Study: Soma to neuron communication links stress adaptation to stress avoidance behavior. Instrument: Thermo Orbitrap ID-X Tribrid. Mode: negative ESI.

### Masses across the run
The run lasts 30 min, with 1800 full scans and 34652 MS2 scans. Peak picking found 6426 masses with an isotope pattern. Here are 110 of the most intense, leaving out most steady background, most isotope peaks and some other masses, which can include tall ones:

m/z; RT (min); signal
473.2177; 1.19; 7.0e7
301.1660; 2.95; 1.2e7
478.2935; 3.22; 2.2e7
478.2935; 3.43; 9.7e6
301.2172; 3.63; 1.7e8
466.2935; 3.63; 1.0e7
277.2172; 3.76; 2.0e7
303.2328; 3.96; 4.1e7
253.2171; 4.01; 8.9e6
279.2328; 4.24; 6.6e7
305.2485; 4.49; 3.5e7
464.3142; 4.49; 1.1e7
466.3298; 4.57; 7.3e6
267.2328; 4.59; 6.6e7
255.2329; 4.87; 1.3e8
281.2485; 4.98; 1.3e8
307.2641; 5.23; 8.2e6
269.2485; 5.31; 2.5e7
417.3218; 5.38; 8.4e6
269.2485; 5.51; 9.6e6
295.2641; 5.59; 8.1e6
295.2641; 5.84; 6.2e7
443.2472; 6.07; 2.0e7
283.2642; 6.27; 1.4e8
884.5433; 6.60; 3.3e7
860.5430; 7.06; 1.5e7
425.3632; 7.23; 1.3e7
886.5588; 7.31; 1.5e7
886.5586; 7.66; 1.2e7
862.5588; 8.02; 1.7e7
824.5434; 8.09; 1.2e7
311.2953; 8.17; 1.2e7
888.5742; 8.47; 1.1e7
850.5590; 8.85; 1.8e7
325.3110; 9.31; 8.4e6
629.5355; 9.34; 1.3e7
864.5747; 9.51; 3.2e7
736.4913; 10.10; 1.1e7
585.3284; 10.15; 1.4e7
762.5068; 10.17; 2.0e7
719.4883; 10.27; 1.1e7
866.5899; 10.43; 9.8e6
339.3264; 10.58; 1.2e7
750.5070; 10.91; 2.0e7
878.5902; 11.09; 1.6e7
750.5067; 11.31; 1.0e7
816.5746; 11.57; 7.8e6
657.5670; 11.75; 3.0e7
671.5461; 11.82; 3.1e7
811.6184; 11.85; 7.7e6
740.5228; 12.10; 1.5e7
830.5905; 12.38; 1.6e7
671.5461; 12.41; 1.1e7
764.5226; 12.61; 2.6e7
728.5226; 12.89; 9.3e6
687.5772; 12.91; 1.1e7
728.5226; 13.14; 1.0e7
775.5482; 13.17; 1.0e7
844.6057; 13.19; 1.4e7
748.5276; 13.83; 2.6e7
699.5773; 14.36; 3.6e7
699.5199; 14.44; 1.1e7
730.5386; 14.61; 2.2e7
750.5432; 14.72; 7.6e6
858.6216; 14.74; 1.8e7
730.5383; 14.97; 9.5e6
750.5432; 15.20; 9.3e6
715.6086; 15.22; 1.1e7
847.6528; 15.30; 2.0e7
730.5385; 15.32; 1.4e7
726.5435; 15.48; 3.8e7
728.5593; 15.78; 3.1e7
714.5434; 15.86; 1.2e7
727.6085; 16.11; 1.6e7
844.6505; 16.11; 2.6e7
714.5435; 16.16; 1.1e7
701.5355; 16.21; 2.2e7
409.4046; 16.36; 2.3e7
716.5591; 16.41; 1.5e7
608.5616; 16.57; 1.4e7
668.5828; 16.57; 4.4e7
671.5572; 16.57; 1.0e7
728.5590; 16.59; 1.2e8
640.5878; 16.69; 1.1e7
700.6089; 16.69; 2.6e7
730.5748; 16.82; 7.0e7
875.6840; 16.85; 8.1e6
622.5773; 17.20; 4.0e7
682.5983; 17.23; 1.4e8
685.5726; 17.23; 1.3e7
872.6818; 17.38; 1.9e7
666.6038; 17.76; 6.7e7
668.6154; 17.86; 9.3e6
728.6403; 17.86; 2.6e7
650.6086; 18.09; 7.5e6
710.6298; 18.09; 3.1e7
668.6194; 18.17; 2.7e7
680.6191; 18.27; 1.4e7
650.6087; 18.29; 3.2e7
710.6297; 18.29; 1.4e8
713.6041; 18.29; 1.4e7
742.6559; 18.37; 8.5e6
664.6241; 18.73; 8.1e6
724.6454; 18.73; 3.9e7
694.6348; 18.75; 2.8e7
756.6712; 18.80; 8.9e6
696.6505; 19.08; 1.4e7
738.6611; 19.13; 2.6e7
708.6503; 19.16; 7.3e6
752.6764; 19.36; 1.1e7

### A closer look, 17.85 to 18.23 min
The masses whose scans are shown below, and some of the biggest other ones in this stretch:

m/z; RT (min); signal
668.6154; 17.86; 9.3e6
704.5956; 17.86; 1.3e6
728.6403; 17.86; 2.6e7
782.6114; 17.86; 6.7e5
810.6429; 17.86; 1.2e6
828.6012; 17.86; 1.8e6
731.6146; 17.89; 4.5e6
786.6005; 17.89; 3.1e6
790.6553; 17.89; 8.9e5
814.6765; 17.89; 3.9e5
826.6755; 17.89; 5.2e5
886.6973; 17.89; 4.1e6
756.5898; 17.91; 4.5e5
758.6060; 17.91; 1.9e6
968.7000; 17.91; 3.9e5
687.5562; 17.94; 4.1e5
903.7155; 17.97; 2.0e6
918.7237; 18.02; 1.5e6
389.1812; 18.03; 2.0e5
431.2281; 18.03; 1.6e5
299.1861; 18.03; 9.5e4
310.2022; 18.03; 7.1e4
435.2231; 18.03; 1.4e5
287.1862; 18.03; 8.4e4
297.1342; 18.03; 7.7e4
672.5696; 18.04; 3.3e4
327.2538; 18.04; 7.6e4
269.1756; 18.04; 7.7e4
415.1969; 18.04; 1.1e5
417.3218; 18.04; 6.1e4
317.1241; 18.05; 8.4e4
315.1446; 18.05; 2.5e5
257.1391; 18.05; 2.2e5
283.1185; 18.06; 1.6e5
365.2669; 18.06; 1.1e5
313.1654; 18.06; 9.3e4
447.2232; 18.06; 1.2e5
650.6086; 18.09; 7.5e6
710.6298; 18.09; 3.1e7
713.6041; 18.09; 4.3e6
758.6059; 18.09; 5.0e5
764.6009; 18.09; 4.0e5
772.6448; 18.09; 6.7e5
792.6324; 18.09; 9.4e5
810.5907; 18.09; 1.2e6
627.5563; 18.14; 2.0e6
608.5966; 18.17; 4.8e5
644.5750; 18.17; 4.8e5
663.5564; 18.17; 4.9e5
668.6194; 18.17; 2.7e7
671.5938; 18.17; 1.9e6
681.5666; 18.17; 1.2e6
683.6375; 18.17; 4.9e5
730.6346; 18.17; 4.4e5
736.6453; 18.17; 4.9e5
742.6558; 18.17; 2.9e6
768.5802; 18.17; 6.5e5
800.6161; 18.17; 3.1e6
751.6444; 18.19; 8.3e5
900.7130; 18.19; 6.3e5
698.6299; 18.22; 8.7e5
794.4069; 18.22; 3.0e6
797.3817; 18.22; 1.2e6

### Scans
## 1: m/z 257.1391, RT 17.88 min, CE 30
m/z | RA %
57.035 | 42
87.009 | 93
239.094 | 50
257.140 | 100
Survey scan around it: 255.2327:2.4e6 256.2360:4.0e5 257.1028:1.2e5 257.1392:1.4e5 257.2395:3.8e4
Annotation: Ion formula probably C13H21O5-. The spectrum may be mixed.
Assigned peaks: 57.035 = C3H5O-; 87.009 = C3H3O3- (C10H18O2 lost); 257.140 = C13H21O5- precursor

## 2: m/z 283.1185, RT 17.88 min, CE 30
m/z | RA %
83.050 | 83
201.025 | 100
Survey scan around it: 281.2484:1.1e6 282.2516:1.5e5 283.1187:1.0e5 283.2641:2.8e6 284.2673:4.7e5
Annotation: Ion formula probably C14H19O6-. A better scan would help confirm this. The spectrum may be mixed.

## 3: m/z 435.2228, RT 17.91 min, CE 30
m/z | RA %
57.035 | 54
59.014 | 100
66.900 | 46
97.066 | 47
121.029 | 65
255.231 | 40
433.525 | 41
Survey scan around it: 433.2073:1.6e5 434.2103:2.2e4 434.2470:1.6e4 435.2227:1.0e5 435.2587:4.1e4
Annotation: Ion formula probably C20H35O10-. A better scan would help confirm this.
Assigned peaks: 57.035 = C3H5O-; 59.014 = C2H3O2-; 97.066 = C6H9O-; 121.029 = C7H5O2-

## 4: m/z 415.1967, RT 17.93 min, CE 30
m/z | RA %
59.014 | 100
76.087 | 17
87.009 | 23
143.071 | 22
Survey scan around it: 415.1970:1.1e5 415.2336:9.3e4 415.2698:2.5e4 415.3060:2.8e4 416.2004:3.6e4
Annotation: Ion formula probably C20H31O9-. The spectrum may be mixed.
Assigned peaks: 59.014 = C2H3O2-; 87.009 = C3H3O3-; 143.071 = C7H11O3-

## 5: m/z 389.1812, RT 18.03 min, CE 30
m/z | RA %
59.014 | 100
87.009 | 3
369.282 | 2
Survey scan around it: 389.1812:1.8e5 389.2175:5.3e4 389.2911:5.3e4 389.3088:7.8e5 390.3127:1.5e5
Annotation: Ion formula probably C18H29O9-. The spectrum may be mixed.
Assigned peaks: 59.014 = C2H3O2-

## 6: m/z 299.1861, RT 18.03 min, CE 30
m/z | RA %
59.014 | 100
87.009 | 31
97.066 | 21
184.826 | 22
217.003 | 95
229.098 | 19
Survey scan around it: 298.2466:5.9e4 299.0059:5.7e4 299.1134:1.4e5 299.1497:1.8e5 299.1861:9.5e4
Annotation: No confident formula. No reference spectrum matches. The spectrum may be mixed.

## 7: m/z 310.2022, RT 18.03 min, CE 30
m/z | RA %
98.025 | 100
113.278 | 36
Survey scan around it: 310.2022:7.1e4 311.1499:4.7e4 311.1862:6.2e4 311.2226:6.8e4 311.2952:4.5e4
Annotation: Ion formula probably C17H28NO4-. This ion alone may not settle the call.
Assigned peaks: 98.025 = C4H4NO2-

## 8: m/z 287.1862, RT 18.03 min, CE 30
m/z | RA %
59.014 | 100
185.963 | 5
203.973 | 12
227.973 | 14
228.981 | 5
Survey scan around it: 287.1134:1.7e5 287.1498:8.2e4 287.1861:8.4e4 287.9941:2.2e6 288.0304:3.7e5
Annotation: Ion formula probably C15H27O5-. This ion alone may not settle the call. The spectrum may be mixed.
Assigned peaks: 59.014 = C2H3O2-

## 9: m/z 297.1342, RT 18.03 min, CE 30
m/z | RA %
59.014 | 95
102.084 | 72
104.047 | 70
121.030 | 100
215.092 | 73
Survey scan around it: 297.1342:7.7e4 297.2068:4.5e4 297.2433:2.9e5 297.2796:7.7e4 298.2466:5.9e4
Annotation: Ion formula probably C15H21O6-. A better scan would help confirm this. The spectrum may be mixed.
Assigned peaks: 59.014 = C2H3O2-; 121.030 = C7H5O2- (C8H16O4 lost); 215.092 = C10H15O5- (C5H6O lost)

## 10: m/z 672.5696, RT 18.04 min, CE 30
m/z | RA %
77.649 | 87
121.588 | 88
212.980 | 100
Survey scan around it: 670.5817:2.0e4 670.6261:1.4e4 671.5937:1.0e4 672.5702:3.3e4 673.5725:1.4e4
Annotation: Ion formula C40H79ClNO4-; adduct and structure open. This ion alone may not settle the call. Much of the strong signal is not assigned to this ion.

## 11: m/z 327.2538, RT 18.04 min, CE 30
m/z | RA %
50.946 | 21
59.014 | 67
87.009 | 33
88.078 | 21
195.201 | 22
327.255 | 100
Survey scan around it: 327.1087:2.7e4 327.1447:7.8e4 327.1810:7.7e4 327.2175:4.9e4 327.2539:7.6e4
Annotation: Ion formula probably C19H35O4-. The spectrum may be mixed.
Assigned peaks: 59.014 = C2H3O2-; 87.009 = C3H3O3-; 327.255 = C19H35O4- precursor

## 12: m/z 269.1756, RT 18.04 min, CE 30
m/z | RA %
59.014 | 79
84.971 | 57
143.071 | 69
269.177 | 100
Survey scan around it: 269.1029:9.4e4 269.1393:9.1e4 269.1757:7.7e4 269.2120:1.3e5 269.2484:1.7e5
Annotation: Ion formula probably C15H25O4-. The spectrum may be mixed.
Assigned peaks: 59.014 = C2H3O2-; 143.071 = C7H11O3- (C8H14O lost); 269.177 = C15H25O4- precursor

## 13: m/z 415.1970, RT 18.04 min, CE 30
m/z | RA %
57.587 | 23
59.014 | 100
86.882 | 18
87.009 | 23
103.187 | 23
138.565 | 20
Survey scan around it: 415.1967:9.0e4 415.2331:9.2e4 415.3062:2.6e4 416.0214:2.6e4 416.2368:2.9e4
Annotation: Ion formula probably C20H31O9-. The spectrum may be mixed.
Assigned peaks: 59.014 = C2H3O2-; 87.009 = C3H3O3-

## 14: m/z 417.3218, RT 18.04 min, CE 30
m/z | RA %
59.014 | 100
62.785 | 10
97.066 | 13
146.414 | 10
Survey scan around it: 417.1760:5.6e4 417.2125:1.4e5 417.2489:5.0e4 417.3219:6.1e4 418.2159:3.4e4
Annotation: Ion formula C23H45O6-; adduct and structure open. A better scan would help confirm this. The spectrum may be mixed.
Assigned peaks: 59.014 = C2H3O2-; 97.066 = C6H9O-

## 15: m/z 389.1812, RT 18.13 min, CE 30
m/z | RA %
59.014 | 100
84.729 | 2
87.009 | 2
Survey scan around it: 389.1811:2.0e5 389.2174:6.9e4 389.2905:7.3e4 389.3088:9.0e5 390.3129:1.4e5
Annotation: Ion formula probably C18H29O9-. The spectrum may be mixed.
Assigned peaks: 59.014 = C2H3O2-

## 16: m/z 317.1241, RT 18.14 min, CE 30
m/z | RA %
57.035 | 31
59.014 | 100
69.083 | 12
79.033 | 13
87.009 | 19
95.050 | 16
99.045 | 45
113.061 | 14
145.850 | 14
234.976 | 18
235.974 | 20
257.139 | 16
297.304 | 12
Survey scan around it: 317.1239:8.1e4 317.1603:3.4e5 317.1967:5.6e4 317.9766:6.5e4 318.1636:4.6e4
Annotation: Ion formula C14H21O8-; adduct and structure open. A better scan would help confirm this. The spectrum may be mixed.
Assigned peaks: 57.035 = C3H5O-; 59.014 = C2H3O2-; 87.009 = C3H3O3-; 95.050 = C6H7O-; 99.045 = C5H7O2-; 113.061 = C6H9O2-

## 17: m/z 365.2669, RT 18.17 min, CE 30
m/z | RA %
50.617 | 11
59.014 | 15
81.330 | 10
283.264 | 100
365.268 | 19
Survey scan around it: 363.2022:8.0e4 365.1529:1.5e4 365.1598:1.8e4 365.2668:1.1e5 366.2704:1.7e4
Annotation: Ion formula probably C20H38NaO4-. This ion alone may not settle the call.
Assigned peaks: 59.014 = C2H3O2-; 283.264 = C18H35O2- (C2H3NaO2 lost); 365.268 = C20H38NaO4- precursor

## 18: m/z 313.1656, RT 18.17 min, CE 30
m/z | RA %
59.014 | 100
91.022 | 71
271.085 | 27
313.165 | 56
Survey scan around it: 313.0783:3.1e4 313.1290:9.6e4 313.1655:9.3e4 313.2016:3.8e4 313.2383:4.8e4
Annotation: Ion formula probably C16H25O6-. A better scan would help confirm this. The spectrum may be mixed.
Assigned peaks: 59.014 = C2H3O2-; 313.165 = C16H25O6- precursor

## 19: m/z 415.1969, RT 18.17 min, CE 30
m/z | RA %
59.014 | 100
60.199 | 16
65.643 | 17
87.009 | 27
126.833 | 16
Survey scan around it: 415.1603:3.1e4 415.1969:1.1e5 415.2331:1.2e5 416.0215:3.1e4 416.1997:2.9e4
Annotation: Ion formula probably C20H31O9-. The spectrum may be mixed.
Assigned peaks: 59.014 = C2H3O2-; 87.009 = C3H3O3-

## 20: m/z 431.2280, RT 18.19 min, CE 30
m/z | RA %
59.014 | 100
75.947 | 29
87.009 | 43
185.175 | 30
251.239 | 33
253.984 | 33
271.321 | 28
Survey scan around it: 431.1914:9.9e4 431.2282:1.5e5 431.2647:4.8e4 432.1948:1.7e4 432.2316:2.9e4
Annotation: Ion formula C21H35O9-; adduct and structure open. A better scan would help confirm this. The spectrum may be mixed.

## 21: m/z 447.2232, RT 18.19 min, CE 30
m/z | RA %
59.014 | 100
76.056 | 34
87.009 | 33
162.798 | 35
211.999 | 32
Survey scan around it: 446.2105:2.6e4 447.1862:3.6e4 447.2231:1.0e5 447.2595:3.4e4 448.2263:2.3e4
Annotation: Ion formula probably C21H35O10-. A better scan would help confirm this.
Assigned peaks: 59.014 = C2H3O2-; 87.009 = C3H3O3-

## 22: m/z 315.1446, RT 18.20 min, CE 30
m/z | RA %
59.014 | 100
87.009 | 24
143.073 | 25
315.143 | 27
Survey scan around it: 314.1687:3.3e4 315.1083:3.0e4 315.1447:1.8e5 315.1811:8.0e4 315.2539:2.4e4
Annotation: Ion formula probably C15H23O7-. A better scan would help confirm this.
Assigned peaks: 59.014 = C2H3O2-; 87.009 = C3H3O3-; 315.143 = C15H23O7- precursor

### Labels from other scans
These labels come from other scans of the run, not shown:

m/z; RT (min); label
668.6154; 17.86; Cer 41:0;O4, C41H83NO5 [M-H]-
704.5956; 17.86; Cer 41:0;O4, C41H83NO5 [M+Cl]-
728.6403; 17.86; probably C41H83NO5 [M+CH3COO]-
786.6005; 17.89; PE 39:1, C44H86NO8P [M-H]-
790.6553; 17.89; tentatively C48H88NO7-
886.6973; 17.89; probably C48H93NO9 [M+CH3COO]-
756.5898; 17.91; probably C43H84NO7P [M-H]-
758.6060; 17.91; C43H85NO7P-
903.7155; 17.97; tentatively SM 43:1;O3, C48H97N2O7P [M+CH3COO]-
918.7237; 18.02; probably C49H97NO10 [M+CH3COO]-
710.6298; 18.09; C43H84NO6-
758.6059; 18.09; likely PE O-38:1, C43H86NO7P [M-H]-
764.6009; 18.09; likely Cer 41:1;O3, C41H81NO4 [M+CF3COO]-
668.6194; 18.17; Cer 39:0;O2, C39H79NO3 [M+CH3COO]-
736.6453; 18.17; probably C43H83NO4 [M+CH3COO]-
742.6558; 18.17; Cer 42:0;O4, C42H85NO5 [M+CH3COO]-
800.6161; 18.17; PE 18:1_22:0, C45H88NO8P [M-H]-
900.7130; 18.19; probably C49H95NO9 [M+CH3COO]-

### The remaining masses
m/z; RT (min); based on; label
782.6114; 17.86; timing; probably [M+CF3COO]- of the molecule that gives 668.6154 (Cer 41:0;O4)
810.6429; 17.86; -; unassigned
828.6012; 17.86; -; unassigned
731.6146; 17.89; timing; probably [M+NO3]- of the molecule that gives 704.5956 (Cer 41:0;O4)
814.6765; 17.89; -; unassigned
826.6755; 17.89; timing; probably [M-H]- of the molecule that gives 886.6973 (C48H93NO9)
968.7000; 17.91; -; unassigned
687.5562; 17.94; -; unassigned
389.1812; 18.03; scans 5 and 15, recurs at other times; tentatively C18H29O9- (the spectrum may be mixed) (perhaps background, or a peak's tail)
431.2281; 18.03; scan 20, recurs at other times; probably C21H35O9- (the spectrum may be mixed) (perhaps background, or a peak's tail)
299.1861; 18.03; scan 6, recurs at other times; unassigned (perhaps background, or a peak's tail)
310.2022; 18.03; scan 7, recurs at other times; tentatively C17H28NO4- (perhaps background, or a peak's tail)
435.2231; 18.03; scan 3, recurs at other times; tentatively C20H35O10- (perhaps background, or a peak's tail)
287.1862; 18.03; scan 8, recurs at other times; tentatively C15H27O5- (the spectrum may be mixed) (perhaps background, or a peak's tail)
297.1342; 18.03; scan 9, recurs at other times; tentatively C15H21O6- (the spectrum may be mixed) (perhaps background, or a peak's tail)
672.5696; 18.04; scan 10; probably C40H79ClNO4- (the spectrum may be mixed)
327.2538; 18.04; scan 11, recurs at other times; tentatively C19H35O4- (the spectrum may be mixed) (perhaps background, or a peak's tail)
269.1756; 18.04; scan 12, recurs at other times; tentatively C15H25O4- (the spectrum may be mixed) (perhaps background, or a peak's tail)
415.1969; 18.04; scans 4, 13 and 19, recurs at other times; tentatively C20H31O9- (the spectrum may be mixed) (perhaps background, or a peak's tail)
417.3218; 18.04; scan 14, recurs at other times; probably C23H45O6- (the spectrum may be mixed) (perhaps background, or a peak's tail)
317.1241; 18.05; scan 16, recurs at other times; probably C14H21O8- (the spectrum may be mixed) (perhaps background, or a peak's tail)
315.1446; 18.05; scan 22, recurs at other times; tentatively C15H23O7- (perhaps background, or a peak's tail)
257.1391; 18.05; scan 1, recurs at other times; tentatively C13H21O5- (the spectrum may be mixed) (perhaps background, or a peak's tail)
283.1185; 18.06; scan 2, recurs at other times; tentatively C14H19O6- (the spectrum may be mixed) (perhaps background, or a peak's tail)
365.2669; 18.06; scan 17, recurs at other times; tentatively C20H38NaO4- (perhaps background, or a peak's tail)
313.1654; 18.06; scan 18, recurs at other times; tentatively C16H25O6- (the spectrum may be mixed) (perhaps background, or a peak's tail)
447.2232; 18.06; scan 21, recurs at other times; tentatively C21H35O10- (perhaps background, or a peak's tail)
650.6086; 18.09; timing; probably [M-H]- of the molecule that gives 764.6009 (likely Cer 41:1;O3)
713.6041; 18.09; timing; probably [M+NO3]- of the molecule that gives 764.6009 (likely Cer 41:1;O3)
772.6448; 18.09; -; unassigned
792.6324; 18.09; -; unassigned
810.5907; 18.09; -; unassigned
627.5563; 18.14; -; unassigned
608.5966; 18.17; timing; probably [M-H]- of the molecule that gives 668.6194 (Cer 39:0;O2)
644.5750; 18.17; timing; probably [M+Cl]- of the molecule that gives 668.6194 (Cer 39:0;O2)
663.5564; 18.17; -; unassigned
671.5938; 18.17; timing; probably [M+NO3]- of the molecule that gives 668.6194 (Cer 39:0;O2)
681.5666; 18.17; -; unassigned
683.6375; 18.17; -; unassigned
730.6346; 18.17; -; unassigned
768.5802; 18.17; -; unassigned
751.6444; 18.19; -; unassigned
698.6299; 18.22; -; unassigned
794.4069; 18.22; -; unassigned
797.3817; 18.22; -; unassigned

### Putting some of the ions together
- At 17.86 min, 2 masses probably come from one molecule, Cer 41:0;O4 (C41H83NO5): 668.6154 [M-H]- and 782.6114 [M+CF3COO]-.
- At 17.86 min, 2 masses probably come from one molecule, Cer 41:0;O4 (C41H83NO5): 704.5956 [M+Cl]- and 731.6146 [M+NO3]-.
- At 17.89 min, 2 masses probably come from one molecule, C48H93NO9: 886.6973 [M+CH3COO]- and 826.6755 [M-H]-.
- At 18.09 min, 3 masses probably come from one molecule, likely Cer 41:1;O3 (C41H81NO4): 764.6009 [M+CF3COO]-, 650.6086 [M-H]- and 713.6041 [M+NO3]-.
- At 18.17 min, 4 masses probably come from one molecule, Cer 39:0;O2 (C39H79NO3): 668.6194 [M+CH3COO]-, 608.5966 [M-H]-, 644.5750 [M+Cl]- and 671.5938 [M+NO3]-.